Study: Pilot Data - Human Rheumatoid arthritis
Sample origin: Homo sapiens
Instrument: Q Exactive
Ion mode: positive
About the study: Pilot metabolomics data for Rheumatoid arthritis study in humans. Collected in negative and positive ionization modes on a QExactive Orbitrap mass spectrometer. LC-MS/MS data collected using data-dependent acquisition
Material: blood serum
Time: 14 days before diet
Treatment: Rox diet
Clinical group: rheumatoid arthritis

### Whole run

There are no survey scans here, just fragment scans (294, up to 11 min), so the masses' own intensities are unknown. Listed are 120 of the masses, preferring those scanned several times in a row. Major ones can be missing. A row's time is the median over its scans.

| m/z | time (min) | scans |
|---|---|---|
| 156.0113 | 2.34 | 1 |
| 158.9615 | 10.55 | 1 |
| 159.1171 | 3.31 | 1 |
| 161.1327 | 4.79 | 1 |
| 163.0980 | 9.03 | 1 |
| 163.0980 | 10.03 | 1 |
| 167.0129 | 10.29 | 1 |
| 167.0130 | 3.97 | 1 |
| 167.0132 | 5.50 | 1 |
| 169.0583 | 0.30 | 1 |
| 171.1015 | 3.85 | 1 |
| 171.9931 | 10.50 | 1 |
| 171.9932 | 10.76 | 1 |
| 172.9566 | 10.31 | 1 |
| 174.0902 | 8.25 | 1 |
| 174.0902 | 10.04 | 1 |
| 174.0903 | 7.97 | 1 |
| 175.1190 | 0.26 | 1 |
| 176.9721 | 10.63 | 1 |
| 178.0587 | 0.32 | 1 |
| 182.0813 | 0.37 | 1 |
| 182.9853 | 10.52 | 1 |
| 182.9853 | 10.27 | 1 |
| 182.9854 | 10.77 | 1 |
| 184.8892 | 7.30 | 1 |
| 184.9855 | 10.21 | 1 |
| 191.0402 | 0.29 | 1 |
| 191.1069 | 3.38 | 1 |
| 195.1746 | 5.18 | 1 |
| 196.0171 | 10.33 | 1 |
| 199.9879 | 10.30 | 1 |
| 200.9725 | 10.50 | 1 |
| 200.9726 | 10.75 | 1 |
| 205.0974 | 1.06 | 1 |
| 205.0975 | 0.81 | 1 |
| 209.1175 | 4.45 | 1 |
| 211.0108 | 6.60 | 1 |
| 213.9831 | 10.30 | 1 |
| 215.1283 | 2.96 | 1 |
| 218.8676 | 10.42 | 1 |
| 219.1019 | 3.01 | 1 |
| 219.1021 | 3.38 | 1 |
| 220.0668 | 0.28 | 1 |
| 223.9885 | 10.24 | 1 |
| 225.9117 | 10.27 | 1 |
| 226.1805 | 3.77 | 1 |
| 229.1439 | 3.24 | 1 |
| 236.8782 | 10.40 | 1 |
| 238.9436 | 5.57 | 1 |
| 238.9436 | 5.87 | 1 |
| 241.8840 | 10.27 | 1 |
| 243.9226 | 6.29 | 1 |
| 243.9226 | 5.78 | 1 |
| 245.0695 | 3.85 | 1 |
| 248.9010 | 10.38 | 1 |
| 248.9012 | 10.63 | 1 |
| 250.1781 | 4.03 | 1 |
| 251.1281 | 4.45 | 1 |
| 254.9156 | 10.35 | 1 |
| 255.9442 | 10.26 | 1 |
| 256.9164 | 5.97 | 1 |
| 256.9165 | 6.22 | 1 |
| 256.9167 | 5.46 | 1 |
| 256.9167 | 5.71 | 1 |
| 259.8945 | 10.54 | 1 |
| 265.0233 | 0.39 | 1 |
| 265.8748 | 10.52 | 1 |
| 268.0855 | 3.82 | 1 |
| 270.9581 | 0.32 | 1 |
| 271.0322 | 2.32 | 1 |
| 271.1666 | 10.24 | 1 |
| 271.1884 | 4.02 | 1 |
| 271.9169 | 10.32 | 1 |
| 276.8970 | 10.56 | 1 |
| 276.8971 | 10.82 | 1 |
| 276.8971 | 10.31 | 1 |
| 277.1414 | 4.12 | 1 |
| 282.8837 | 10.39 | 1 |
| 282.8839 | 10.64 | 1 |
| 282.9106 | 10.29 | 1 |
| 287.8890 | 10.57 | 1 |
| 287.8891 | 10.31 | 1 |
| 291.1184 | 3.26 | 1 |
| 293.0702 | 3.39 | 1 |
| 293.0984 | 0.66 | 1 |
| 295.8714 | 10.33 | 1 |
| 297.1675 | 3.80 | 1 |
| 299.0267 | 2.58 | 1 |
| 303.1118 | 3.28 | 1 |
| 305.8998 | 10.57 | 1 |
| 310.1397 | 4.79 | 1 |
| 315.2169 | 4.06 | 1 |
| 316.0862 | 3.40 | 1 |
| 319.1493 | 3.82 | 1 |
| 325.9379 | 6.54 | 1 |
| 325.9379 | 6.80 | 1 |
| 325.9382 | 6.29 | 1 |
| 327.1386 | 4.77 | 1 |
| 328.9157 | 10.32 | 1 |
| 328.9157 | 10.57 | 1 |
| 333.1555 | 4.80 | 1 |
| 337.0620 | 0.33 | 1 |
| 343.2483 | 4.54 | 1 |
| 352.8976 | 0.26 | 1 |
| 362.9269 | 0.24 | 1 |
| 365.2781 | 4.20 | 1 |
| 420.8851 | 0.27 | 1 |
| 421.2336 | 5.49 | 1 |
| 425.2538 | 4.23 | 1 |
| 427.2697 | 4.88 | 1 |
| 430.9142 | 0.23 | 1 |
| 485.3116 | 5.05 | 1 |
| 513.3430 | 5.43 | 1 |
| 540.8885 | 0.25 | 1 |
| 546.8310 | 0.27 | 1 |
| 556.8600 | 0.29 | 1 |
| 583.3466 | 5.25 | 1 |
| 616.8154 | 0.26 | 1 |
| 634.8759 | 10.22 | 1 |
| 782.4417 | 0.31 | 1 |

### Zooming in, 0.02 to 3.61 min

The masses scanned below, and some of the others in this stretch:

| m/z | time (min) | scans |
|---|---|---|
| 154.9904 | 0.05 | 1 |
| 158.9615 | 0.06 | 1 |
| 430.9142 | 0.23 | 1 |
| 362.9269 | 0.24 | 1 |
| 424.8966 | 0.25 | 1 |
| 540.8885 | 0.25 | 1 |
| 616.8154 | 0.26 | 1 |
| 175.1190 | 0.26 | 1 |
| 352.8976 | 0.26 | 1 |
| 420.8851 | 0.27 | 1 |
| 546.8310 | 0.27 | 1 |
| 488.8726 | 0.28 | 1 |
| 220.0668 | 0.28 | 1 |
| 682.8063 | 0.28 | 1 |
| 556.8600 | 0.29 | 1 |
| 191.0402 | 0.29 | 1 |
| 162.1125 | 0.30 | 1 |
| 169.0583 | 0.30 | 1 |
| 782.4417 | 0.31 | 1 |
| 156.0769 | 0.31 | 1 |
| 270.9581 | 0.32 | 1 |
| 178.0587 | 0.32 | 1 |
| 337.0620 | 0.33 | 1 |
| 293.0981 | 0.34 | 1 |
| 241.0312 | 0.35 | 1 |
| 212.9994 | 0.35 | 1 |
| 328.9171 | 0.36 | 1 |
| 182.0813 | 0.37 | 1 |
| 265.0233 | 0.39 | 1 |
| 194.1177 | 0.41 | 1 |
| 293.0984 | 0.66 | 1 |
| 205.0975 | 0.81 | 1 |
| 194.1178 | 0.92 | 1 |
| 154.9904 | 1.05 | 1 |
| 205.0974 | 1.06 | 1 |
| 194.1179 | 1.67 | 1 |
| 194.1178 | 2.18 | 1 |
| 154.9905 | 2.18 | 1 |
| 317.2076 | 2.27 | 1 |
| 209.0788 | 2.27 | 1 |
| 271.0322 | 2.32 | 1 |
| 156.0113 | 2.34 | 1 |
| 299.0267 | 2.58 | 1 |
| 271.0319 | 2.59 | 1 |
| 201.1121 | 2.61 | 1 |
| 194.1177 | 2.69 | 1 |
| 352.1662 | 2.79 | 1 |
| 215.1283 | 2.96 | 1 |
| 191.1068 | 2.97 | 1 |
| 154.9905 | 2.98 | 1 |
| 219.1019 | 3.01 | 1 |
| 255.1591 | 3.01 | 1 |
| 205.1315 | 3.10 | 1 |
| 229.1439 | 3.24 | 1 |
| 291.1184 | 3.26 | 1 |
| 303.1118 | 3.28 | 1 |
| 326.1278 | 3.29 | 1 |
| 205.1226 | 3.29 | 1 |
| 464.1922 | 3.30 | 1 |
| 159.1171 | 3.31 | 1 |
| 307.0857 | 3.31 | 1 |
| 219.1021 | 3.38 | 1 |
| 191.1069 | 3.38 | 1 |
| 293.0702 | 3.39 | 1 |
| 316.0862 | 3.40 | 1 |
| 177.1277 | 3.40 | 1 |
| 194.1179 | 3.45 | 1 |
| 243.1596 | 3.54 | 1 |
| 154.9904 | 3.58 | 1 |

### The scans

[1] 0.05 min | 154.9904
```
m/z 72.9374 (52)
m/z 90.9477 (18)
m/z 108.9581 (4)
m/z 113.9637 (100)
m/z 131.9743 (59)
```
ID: Likely inorganic or metal-containing ion.

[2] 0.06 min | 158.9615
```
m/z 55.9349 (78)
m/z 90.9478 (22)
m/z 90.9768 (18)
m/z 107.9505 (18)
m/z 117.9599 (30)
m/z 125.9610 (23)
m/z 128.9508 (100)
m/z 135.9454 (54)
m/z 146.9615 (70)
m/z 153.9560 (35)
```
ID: Likely salt cluster ion.

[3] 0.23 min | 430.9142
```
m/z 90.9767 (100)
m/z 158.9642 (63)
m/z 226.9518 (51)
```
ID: Likely salt cluster ion.

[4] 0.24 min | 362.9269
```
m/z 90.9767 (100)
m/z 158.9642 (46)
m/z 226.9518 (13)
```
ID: Likely salt cluster ion.

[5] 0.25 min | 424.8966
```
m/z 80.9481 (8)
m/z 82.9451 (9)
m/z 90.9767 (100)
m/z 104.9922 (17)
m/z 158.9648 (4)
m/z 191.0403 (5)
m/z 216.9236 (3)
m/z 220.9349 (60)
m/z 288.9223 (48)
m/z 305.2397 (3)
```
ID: Likely inorganic or metal-containing ion.

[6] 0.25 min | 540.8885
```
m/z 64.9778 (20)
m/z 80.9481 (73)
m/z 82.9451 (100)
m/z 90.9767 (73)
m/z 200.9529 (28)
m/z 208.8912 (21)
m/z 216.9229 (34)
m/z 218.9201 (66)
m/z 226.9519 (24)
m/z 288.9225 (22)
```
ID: Likely inorganic or metal-containing ion.

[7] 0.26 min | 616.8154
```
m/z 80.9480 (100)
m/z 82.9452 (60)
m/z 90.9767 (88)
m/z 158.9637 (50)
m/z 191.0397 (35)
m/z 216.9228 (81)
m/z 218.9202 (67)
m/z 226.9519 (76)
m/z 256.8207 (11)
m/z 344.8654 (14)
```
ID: Likely inorganic or metal-containing ion.

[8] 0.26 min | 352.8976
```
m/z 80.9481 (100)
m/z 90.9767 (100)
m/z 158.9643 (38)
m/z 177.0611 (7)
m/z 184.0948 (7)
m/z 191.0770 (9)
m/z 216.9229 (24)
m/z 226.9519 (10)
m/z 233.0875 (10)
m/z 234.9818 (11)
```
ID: Likely inorganic or metal-containing ion.

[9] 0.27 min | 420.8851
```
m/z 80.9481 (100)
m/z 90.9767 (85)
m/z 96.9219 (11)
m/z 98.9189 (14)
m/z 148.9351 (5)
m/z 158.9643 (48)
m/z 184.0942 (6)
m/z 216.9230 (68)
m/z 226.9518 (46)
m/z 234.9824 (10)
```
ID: Likely inorganic or metal-containing ion.

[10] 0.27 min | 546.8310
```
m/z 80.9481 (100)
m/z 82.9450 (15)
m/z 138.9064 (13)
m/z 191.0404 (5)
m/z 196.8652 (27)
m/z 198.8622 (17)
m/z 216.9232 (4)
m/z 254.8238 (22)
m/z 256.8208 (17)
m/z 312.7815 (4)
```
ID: Likely inorganic or metal-containing ion.

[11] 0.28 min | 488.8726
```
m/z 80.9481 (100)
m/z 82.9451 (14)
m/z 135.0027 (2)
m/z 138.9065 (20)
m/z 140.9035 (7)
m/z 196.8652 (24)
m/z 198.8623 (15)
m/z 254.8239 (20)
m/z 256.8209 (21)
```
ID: Likely inorganic or metal-containing ion.

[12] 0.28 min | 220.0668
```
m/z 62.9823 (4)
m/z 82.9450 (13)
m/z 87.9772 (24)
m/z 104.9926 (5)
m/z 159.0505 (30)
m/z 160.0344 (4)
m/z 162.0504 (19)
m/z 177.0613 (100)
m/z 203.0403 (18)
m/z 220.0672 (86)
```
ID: Precursor loses NH3 to 203.0403, HNCO to 177.0613.

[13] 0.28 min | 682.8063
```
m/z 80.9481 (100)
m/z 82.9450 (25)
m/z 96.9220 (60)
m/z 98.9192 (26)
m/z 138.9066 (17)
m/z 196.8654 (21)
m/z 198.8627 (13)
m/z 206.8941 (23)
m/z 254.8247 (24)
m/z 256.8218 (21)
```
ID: Likely inorganic or metal-containing ion.

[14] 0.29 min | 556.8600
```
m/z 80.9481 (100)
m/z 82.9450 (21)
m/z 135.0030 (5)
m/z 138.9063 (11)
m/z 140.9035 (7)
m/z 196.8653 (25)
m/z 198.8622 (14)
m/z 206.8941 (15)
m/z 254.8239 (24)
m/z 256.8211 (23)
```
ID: Likely inorganic or metal-containing ion.

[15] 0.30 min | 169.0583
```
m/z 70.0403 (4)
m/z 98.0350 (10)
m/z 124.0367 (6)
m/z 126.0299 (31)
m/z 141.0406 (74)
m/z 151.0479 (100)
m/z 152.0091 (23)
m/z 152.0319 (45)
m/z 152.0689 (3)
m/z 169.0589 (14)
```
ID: [M+Na]+ of C5H10N2O3, probably Glutamine, NC(=O)CCC(N)C(=O)O.
Ranked candidates for C5H10N2O3 [M+Na]+: Glutamine, NC(=O)CCC(N)C(=O)O, p=85%; not listed, p=15%
Assigned peaks: 124.0367 = C4H7NNaO2+ loss of CH3NO; 151.0479 = C5H8N2NaO2+ loss of H2O; 152.0319 = C5H7NNaO3+ loss of NH3; 169.0589 = C5H10N2NaO3+ precursor

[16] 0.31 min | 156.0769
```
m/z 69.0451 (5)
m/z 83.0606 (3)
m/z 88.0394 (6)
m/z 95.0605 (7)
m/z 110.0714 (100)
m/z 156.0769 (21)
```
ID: [M+H]+ of C6H9N3O2, probably histidine, NC(Cc1c[nH]cn1)C(=O)O. Class: Carboxylic acids and derivatives.
Ranked candidates for C6H9N3O2 [M+H]+: histidine, NC(Cc1c[nH]cn1)C(=O)O, p=79%; not listed, p=21%
Assigned peaks: 69.0451 = C3H5N2+ loss of C3H5NO2; 88.0394 = C3H6NO2+ loss of C3H4N2; 95.0605 = C5H7N2+ loss of CH3NO2; 110.0714 = C5H8N3+ histidine immonium; 156.0769 = C6H10N3O2+ precursor

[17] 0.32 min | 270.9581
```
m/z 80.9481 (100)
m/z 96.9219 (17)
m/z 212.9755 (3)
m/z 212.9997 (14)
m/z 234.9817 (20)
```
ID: Likely inorganic or metal-containing ion.

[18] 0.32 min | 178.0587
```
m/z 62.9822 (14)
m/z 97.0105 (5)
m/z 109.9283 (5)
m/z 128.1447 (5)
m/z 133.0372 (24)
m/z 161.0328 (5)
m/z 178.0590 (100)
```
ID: Elutes with scan 16, and together they fit one molecule, C6H9N3O2, as [M+H]+ there and [M+Na]+ here. [M+Na]+ of C6H9N3O2; a weak lead is histidine, NC(Cc1c[nH]cn1)C(=O)O or something close to it.

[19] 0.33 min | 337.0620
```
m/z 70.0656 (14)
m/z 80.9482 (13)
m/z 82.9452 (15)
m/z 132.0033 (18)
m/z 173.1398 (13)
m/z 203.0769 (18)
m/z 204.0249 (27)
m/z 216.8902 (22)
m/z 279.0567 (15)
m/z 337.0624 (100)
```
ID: Not annotated.

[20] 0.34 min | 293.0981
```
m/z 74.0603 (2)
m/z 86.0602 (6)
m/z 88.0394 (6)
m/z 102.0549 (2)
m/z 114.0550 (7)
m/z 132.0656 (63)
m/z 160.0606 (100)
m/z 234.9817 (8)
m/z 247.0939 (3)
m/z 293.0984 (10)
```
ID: Neutral formula C10H16N2O8 ([M+H]+); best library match EDTA, SMILES O=C(O)CN(CCN(CC(=O)O)CC(=O)O)CC(=O)O.
Assigned peaks: 74.0603 = C3H8NO+; 86.0602 = C4H8NO+; 88.0394 = C3H6NO2+; 102.0549 = C4H8NO2+ loss of C6H9NO6; 114.0550 = C5H8NO2+ loss of C5H9NO6; 132.0656 = C5H10NO3+ loss of C5H7NO5; 160.0606 = C6H10NO4+ (*CCN(CC(=O)O)CC(=O)O); 293.0984 = C10H17N2O8+ precursor

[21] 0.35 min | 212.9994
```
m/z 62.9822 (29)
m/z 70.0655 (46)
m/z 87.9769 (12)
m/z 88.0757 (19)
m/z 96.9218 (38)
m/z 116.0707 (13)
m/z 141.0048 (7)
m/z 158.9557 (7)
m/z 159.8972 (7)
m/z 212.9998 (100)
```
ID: Likely inorganic or metal-containing ion.

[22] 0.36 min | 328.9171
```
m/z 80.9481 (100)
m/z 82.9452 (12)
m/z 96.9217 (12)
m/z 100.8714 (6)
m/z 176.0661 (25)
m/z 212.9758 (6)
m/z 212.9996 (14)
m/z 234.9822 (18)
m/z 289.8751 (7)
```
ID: Likely inorganic or metal-containing ion.

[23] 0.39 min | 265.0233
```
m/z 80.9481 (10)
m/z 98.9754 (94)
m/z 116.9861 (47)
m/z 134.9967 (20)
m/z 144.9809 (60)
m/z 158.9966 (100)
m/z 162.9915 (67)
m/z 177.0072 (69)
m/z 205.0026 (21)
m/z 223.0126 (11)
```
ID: Probably not a sample metabolite as such: calcium adduct ion, CaC7H13O8+.

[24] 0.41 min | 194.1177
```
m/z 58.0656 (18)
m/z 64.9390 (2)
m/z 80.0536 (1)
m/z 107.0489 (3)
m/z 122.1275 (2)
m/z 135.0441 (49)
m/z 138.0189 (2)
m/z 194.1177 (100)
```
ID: Tentatively (4-carboxyphenyl)methyl-trimethylazanium, C[N+](C)(C)Cc1ccc(C(=O)O)cc1 (C11H16NO2, [M]+).
Ranked candidates for C11H16NO2 [M]+: (4-carboxyphenyl)methyl-trimethylazanium, C[N+](C)(C)Cc1ccc(C(=O)O)cc1, p=58%; (3-carboxyphenyl)methyl-trimethylazanium, C[N+](C)(C)Cc1cccc(C(=O)O)c1, p=6%; not listed, p=36%
Assigned peaks: 58.0656 = C3H8N+ loss of C8H8O2; 107.0489 = C7H7O+ loss of C4H9NO; 135.0441 = C8H7O2+ loss of C3H9N; 194.1177 = C11H16NO2+ precursor

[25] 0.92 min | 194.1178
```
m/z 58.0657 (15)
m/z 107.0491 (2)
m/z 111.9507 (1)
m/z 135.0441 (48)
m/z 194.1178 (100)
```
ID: Tentatively (4-carboxyphenyl)methyl-trimethylazanium, C[N+](C)(C)Cc1ccc(C(=O)O)cc1 (C11H16NO2, [M]+).
Ranked candidates for C11H16NO2 [M]+: (4-carboxyphenyl)methyl-trimethylazanium, C[N+](C)(C)Cc1ccc(C(=O)O)cc1, p=58%; (3-carboxyphenyl)methyl-trimethylazanium, C[N+](C)(C)Cc1cccc(C(=O)O)c1, p=6%; not listed, p=36%
Assigned peaks: 58.0657 = C3H8N+ loss of C8H8O2; 135.0441 = C8H7O2+ loss of C3H9N; 194.1178 = C11H16NO2+ precursor

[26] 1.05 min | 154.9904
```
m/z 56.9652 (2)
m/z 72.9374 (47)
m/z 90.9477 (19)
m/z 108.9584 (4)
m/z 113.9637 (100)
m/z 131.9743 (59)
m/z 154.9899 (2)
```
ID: Likely inorganic or metal-containing ion.

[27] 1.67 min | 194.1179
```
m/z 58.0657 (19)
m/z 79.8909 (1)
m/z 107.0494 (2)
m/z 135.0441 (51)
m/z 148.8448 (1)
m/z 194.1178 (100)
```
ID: Tentatively (4-carboxyphenyl)methyl-trimethylazanium, C[N+](C)(C)Cc1ccc(C(=O)O)cc1 (C11H16NO2, [M]+).
Ranked candidates for C11H16NO2 [M]+: (4-carboxyphenyl)methyl-trimethylazanium, C[N+](C)(C)Cc1ccc(C(=O)O)cc1, p=58%; (3-carboxyphenyl)methyl-trimethylazanium, C[N+](C)(C)Cc1cccc(C(=O)O)c1, p=6%; not listed, p=36%
Assigned peaks: 58.0657 = C3H8N+ loss of C8H8O2; 107.0494 = C7H7O+ loss of C4H9NO; 135.0441 = C8H7O2+ loss of C3H9N; 194.1178 = C11H16NO2+ precursor

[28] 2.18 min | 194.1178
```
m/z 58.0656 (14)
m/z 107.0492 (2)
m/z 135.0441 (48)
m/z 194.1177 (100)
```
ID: Tentatively (4-carboxyphenyl)methyl-trimethylazanium, C[N+](C)(C)Cc1ccc(C(=O)O)cc1 (C11H16NO2, [M]+).
Ranked candidates for C11H16NO2 [M]+: (4-carboxyphenyl)methyl-trimethylazanium, C[N+](C)(C)Cc1ccc(C(=O)O)cc1, p=58%; (3-carboxyphenyl)methyl-trimethylazanium, C[N+](C)(C)Cc1cccc(C(=O)O)c1, p=6%; not listed, p=36%
Assigned peaks: 58.0656 = C3H8N+ loss of C8H8O2; 107.0492 = C7H7O+ loss of C4H9NO; 135.0441 = C8H7O2+ loss of C3H9N; 194.1177 = C11H16NO2+ precursor

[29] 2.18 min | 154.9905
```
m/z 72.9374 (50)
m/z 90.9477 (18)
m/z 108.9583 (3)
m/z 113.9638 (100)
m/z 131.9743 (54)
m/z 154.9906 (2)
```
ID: Likely inorganic or metal-containing ion.

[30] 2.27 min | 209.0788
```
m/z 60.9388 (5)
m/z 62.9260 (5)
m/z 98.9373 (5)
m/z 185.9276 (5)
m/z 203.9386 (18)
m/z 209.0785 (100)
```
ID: Ion formula C9H14NaO4+; adduct and structure open. This ion alone may not settle the call.

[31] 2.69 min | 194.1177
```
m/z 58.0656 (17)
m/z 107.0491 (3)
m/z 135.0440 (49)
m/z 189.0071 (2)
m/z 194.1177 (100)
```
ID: Tentatively (4-carboxyphenyl)methyl-trimethylazanium, C[N+](C)(C)Cc1ccc(C(=O)O)cc1 (C11H16NO2, [M]+).
Ranked candidates for C11H16NO2 [M]+: (4-carboxyphenyl)methyl-trimethylazanium, C[N+](C)(C)Cc1ccc(C(=O)O)cc1, p=58%; (3-carboxyphenyl)methyl-trimethylazanium, C[N+](C)(C)Cc1cccc(C(=O)O)c1, p=6%; not listed, p=36%
Assigned peaks: 58.0656 = C3H8N+ loss of C8H8O2; 107.0491 = C7H7O+ loss of C4H9NO; 135.0440 = C8H7O2+ loss of C3H9N; 194.1177 = C11H16NO2+ precursor

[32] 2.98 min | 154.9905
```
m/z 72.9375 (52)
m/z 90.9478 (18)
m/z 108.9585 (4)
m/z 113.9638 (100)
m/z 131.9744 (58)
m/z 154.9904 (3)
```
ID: Likely inorganic or metal-containing ion.

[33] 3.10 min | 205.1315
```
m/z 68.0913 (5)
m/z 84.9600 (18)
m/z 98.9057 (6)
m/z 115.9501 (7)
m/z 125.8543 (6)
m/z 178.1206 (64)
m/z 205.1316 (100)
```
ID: Best ion formula, uncertain: C10H18N2NaO+. This scan alone may not settle the call.
Assigned peaks: 178.1206 = C9H17NNaO+ loss of HCN; 205.1316 = C10H18N2NaO+ precursor

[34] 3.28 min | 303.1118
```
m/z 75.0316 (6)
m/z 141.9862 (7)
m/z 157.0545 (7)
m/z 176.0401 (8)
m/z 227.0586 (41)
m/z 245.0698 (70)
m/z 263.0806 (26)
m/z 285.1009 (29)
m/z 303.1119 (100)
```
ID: Likely metal adduct ion.

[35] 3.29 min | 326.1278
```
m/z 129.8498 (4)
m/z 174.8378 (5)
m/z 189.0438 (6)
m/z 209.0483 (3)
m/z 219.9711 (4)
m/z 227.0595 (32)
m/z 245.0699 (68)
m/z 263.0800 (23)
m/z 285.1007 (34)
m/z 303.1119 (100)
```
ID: Likely metal adduct ion.

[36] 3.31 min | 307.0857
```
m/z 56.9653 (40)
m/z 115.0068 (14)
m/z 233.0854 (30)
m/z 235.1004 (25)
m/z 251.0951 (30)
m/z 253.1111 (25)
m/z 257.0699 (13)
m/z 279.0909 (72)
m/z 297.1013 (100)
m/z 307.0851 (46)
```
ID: Probably not a sample metabolite as such: calcium adduct ion, CaC14H19O5+.

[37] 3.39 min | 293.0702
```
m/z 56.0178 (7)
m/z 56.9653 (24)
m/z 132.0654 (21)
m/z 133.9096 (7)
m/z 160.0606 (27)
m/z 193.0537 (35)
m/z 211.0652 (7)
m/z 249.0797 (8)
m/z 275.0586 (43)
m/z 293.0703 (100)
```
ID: Best ion formula, uncertain: C12H13N4O3S+. This ion alone may not settle the call.

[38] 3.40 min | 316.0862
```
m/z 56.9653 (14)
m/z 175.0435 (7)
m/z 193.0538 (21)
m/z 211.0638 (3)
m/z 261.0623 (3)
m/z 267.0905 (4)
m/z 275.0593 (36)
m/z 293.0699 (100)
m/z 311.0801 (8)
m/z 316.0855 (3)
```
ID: Probably not a sample metabolite as such: calcium adduct ion, CaC15H18NO4+.

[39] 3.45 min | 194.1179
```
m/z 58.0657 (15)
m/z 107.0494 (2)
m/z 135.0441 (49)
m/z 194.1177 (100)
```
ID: Tentatively (4-carboxyphenyl)methyl-trimethylazanium, C[N+](C)(C)Cc1ccc(C(=O)O)cc1 (C11H16NO2, [M]+).
Ranked candidates for C11H16NO2 [M]+: (4-carboxyphenyl)methyl-trimethylazanium, C[N+](C)(C)Cc1ccc(C(=O)O)cc1, p=58%; (3-carboxyphenyl)methyl-trimethylazanium, C[N+](C)(C)Cc1cccc(C(=O)O)c1, p=6%; not listed, p=36%
Assigned peaks: 58.0657 = C3H8N+ loss of C8H8O2; 107.0494 = C7H7O+ loss of C4H9NO; 135.0441 = C8H7O2+ loss of C3H9N; 194.1177 = C11H16NO2+ precursor

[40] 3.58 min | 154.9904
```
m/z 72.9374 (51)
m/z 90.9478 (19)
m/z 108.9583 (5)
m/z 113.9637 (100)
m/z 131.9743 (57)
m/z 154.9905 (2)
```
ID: Likely inorganic or metal-containing ion.

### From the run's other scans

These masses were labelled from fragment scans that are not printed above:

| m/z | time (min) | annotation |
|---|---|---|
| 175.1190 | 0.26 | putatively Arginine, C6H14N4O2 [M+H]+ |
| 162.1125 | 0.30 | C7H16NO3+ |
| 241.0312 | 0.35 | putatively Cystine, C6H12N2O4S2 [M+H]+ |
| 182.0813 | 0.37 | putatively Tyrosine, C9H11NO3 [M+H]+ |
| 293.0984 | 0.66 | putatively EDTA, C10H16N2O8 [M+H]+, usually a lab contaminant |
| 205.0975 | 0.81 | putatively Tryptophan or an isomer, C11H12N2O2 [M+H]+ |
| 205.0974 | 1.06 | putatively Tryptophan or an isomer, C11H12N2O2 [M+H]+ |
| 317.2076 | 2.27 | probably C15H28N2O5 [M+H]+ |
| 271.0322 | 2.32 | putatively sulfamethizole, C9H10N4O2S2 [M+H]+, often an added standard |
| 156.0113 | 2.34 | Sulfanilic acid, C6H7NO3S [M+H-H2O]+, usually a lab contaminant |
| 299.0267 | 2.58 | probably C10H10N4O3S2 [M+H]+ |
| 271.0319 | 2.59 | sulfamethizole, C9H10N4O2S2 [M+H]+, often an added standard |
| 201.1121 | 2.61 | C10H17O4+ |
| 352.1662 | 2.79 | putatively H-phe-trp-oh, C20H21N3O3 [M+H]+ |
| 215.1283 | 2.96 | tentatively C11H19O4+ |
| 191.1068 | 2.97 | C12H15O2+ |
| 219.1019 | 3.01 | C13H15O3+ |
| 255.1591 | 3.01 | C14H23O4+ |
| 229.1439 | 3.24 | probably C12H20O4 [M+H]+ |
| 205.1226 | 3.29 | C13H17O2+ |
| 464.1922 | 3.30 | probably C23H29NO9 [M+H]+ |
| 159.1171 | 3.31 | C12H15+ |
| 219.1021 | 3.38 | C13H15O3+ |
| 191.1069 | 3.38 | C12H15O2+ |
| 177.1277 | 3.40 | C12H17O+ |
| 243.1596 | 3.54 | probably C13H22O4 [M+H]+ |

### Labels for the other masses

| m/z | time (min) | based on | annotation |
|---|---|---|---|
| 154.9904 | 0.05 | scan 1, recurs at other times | probably an inorganic or metal-containing ion (perhaps background, or a peak's tail) |
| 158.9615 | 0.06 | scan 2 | probably a salt cluster ion |
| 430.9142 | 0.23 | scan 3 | probably a salt cluster ion |
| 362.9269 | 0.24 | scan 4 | probably a salt cluster ion |
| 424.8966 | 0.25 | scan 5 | probably an inorganic or metal-containing ion |
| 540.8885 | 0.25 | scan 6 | probably an inorganic or metal-containing ion |
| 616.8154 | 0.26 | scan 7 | probably an inorganic or metal-containing ion |
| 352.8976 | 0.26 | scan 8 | probably an inorganic or metal-containing ion |
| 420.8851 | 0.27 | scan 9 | probably an inorganic or metal-containing ion |
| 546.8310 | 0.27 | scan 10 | probably an inorganic or metal-containing ion |
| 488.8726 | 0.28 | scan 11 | probably an inorganic or metal-containing ion |
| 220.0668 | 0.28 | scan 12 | no label |
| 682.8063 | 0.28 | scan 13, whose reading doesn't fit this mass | no label |
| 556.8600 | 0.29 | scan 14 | probably an inorganic or metal-containing ion |
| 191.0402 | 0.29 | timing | probably [M+2Na-H]+ of the molecule that gives 169.0583 (likely Glutamine) |
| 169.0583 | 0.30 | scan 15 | likely Glutamine, C5H10N2O3 [M+Na]+ |
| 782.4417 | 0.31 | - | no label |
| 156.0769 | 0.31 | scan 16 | likely histidine, C6H9N3O2 [M+H]+ |
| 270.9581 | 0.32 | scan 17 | probably an inorganic or metal-containing ion |
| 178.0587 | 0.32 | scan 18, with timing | probably [M+Na]+ of the molecule that gives 156.0769 (likely histidine) |
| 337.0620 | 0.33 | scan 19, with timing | probably [M+2Na-H]+ of the molecule that gives 293.0981 (putatively EDTA), usually a lab contaminant |
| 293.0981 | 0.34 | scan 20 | putatively EDTA, C10H16N2O8 [M+H]+, usually a lab contaminant |
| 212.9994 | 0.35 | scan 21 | probably an inorganic or metal-containing ion |
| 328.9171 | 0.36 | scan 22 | probably an inorganic or metal-containing ion |
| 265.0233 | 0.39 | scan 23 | probably a calcium adduct ion |
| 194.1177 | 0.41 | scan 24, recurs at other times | tentatively (4-carboxyphenyl)methyl-trimethylazanium, C11H16NO2 [M]+, usually a lab contaminant (perhaps background, or a peak's tail) |
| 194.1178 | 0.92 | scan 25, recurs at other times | tentatively (4-carboxyphenyl)methyl-trimethylazanium, C11H16NO2 [M]+, usually a lab contaminant (perhaps background, or a peak's tail) |
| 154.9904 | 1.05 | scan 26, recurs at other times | probably an inorganic or metal-containing ion (perhaps background, or a peak's tail) |
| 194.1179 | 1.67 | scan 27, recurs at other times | tentatively (4-carboxyphenyl)methyl-trimethylazanium, C11H16NO2 [M]+, usually a lab contaminant (perhaps background, or a peak's tail) |
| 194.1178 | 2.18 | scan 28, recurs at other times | tentatively (4-carboxyphenyl)methyl-trimethylazanium, C11H16NO2 [M]+, usually a lab contaminant (perhaps background, or a peak's tail) |
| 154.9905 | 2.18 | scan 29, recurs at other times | probably an inorganic or metal-containing ion (perhaps background, or a peak's tail) |
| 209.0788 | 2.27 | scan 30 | probably C9H14NaO4+ |
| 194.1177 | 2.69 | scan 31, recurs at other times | tentatively (4-carboxyphenyl)methyl-trimethylazanium, C11H16NO2 [M]+, usually a lab contaminant (perhaps background, or a peak's tail) |
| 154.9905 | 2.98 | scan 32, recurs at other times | probably an inorganic or metal-containing ion (perhaps background, or a peak's tail) |
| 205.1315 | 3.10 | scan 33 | tentatively C10H18N2NaO+ |
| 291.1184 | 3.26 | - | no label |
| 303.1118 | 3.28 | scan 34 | probably a metal adduct ion |
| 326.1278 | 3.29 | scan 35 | probably a metal adduct ion |
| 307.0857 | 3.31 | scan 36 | probably a calcium adduct ion |
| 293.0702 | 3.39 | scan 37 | tentatively C12H13N4O3S+ |
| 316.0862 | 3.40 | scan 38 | probably a calcium adduct ion |
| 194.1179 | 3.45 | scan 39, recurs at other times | tentatively (4-carboxyphenyl)methyl-trimethylazanium, C11H16NO2 [M]+, usually a lab contaminant (perhaps background, or a peak's tail) |
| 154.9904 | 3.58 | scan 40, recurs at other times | probably an inorganic or metal-containing ion (perhaps background, or a peak's tail) |

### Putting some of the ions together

- At 0.30 min, 2 masses probably come from one molecule, likely Glutamine (C5H10N2O3): 169.0583 [M+Na]+ and 191.0402 [M+2Na-H]+.
- At 0.31 min, 2 masses probably come from one molecule, likely histidine (C6H9N3O2): 156.0769 [M+H]+ and 178.0587 [M+Na]+.
- At 0.34 min, 2 masses probably come from one molecule, putatively EDTA (C10H16N2O8), usually a lab contaminant: 293.0981 [M+H]+ and 337.0620 [M+2Na-H]+.